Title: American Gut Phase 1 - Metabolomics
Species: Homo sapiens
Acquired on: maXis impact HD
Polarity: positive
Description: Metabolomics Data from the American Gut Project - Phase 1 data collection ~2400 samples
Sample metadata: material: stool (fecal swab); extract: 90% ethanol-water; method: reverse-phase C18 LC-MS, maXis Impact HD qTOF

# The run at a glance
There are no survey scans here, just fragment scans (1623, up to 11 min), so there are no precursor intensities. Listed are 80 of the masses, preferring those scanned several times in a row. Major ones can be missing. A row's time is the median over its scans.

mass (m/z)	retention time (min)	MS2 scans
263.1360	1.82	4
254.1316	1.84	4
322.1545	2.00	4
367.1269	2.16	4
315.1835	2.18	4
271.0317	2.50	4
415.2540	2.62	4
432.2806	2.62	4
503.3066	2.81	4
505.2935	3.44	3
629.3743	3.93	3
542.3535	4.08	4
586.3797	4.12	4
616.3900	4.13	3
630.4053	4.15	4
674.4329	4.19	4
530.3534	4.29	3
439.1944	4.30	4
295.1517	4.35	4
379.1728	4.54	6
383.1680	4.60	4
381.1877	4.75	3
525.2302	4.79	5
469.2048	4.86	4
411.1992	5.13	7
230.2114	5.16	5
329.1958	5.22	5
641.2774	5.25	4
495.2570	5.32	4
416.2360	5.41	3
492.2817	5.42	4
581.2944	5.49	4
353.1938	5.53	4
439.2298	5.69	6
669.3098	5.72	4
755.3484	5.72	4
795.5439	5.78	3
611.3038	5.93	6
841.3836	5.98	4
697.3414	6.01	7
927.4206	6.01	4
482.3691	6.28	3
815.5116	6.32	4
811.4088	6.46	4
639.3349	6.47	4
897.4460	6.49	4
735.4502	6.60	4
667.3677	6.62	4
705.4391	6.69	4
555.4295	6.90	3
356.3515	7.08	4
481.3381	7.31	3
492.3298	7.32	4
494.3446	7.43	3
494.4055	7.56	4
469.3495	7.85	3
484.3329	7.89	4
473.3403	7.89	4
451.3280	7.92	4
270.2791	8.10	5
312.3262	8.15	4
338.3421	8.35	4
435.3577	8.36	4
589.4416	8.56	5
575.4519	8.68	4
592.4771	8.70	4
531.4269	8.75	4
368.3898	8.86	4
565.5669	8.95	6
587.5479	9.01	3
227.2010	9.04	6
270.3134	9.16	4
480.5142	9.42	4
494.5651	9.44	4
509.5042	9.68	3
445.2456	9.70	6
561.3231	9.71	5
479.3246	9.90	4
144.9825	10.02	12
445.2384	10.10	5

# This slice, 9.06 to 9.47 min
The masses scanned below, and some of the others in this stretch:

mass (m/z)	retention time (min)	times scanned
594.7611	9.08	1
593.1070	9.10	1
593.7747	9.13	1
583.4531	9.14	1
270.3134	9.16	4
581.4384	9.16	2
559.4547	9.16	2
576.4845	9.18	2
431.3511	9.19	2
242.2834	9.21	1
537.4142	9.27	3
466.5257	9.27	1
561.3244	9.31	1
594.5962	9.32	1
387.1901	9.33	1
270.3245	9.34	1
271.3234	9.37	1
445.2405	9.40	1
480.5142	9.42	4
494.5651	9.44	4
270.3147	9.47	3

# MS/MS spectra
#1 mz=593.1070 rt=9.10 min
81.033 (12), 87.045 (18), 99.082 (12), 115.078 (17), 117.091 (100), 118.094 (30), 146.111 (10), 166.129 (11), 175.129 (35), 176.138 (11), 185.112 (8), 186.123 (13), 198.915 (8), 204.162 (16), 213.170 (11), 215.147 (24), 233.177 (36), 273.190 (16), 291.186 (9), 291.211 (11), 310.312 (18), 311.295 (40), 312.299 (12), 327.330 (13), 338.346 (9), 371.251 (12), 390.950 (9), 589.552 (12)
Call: By mass alone: 117.091 C6H13O2+.

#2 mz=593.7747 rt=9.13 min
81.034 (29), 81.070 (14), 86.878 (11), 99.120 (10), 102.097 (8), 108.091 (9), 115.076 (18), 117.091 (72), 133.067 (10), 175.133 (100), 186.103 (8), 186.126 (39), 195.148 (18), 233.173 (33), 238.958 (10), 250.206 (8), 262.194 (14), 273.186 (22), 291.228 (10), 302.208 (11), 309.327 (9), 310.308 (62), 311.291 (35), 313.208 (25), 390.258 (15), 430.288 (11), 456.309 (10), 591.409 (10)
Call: By mass alone: 117.091 C6H13O2+, 115.076 C6H11O2+, 81.070 C6H9+, 81.034 C5H5O+.

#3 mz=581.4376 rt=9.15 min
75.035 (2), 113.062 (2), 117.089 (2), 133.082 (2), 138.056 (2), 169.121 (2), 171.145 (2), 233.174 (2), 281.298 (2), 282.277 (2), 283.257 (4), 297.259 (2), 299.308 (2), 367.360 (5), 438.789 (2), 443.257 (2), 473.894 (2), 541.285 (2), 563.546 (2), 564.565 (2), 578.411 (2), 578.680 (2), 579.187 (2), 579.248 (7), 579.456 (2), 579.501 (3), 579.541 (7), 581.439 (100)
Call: Ion formula probably C32H62NaO7+. Another ion of the same compound would help confirm this.

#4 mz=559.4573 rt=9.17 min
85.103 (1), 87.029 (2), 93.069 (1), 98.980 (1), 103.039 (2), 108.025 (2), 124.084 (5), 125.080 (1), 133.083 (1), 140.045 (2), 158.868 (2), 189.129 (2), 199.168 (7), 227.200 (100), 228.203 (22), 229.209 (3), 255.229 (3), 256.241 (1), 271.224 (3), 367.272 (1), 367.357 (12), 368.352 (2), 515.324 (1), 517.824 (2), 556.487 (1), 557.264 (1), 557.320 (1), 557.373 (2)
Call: C32H63O7+; most likely C32H62O7 as [M+H]+. No structure assigned. A better scan would help confirm this. (p = 0.84).
Structure candidates, most likely first:
  0.45 CCCCCCCCCCCC(=O)OCCOCCOCCOCCOC(=O)CCCCCCCCCCC as [M+H]+
  0.07 CCCCCCCCCCCC(=O)OCCOCCOCCOCCOCCOCCOCCCCCCCC as [M+H-H2O]+
  0.48 none of these
Peaks:
  367.357 C24H47O2+ (loss of C8H16O5)
  227.200 C14H27O2+

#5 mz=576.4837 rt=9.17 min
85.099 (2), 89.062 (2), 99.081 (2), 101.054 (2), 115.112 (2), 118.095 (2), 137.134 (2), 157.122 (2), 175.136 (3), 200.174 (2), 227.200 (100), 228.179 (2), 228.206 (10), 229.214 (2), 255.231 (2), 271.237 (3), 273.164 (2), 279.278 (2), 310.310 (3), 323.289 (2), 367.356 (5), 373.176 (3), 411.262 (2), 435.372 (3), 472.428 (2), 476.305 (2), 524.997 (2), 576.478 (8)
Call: Appears at about the same time as scan 4, and together they fit one molecule, C32H62O7, as [M+H]+ there and [M+NH4]+ here. The ion is then C32H66NO7+.
Peaks:
  576.478 precursor
  367.356 C24H47O2+
  227.200 C14H27O2+

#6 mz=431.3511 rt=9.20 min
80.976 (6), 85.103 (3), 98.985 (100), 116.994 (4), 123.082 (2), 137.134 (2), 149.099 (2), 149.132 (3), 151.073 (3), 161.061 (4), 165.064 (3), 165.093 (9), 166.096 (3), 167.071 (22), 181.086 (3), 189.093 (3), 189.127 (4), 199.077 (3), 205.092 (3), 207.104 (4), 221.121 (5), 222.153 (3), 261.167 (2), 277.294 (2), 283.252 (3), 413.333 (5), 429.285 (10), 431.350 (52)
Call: Ion formula probably C28H47O3+. A better scan would help confirm this. Much of the strong signal is not assigned to this ion.

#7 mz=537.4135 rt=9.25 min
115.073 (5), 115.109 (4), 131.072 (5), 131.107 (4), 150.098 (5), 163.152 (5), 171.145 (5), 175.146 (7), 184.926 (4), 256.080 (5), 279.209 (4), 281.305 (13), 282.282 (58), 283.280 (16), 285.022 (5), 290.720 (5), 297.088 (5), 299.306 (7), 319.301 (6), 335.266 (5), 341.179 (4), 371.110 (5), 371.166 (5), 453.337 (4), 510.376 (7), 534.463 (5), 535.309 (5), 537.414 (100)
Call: Ion formula probably C30H58NaO6+. Another ion of the same compound would help confirm this.

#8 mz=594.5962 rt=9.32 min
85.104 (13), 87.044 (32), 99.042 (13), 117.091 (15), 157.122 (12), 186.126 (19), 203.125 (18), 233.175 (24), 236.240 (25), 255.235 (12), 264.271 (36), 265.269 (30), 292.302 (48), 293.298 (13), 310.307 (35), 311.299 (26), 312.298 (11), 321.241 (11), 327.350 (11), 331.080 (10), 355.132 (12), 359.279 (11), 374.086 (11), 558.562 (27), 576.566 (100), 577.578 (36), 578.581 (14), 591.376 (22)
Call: By mass alone: 117.091 C6H13O2+, 87.044 C4H7O2+.

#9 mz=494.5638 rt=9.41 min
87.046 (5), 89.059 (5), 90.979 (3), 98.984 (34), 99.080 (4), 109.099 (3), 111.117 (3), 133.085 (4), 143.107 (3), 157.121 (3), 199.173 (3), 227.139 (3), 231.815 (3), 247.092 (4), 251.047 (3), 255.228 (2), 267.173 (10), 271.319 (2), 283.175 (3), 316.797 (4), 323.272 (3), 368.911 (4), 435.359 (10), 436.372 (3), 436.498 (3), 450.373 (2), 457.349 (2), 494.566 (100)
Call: Ion formula probably C34H72N+. A better scan would help confirm this.

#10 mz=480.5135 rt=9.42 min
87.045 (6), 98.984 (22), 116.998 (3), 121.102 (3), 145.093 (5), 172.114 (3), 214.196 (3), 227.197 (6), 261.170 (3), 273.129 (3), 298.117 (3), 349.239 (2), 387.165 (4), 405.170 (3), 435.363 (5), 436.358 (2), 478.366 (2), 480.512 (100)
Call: Ion formula probably C32H66NO+. A better scan would help confirm this.

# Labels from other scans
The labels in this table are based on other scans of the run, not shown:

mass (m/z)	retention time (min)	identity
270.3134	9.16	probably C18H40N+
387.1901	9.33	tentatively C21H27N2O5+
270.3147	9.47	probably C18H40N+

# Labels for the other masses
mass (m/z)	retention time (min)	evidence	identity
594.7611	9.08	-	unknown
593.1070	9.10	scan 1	unknown
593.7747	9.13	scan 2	unknown
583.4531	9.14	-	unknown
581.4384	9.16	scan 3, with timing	probably [M+Na]+ of the molecule that gives 559.4547 (C32H62O7)
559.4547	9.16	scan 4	probably C32H62O7 [M+H]+
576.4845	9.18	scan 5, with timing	probably [M+NH4]+ of the molecule that gives 559.4547 (C32H62O7)
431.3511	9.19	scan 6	tentatively C28H47O3+ (the spectrum may be mixed)
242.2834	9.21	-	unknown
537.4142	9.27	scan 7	tentatively C30H58NaO6+
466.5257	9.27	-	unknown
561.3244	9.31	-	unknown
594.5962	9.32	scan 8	unknown
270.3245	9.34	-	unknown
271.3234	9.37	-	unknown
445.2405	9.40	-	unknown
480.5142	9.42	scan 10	tentatively C32H66NO+
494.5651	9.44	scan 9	tentatively C34H72N+

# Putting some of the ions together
- At 9.16 min, 3 masses probably come from one molecule, C32H62O7: 559.4547 [M+H]+, 581.4384 [M+Na]+ and 576.4845 [M+NH4]+.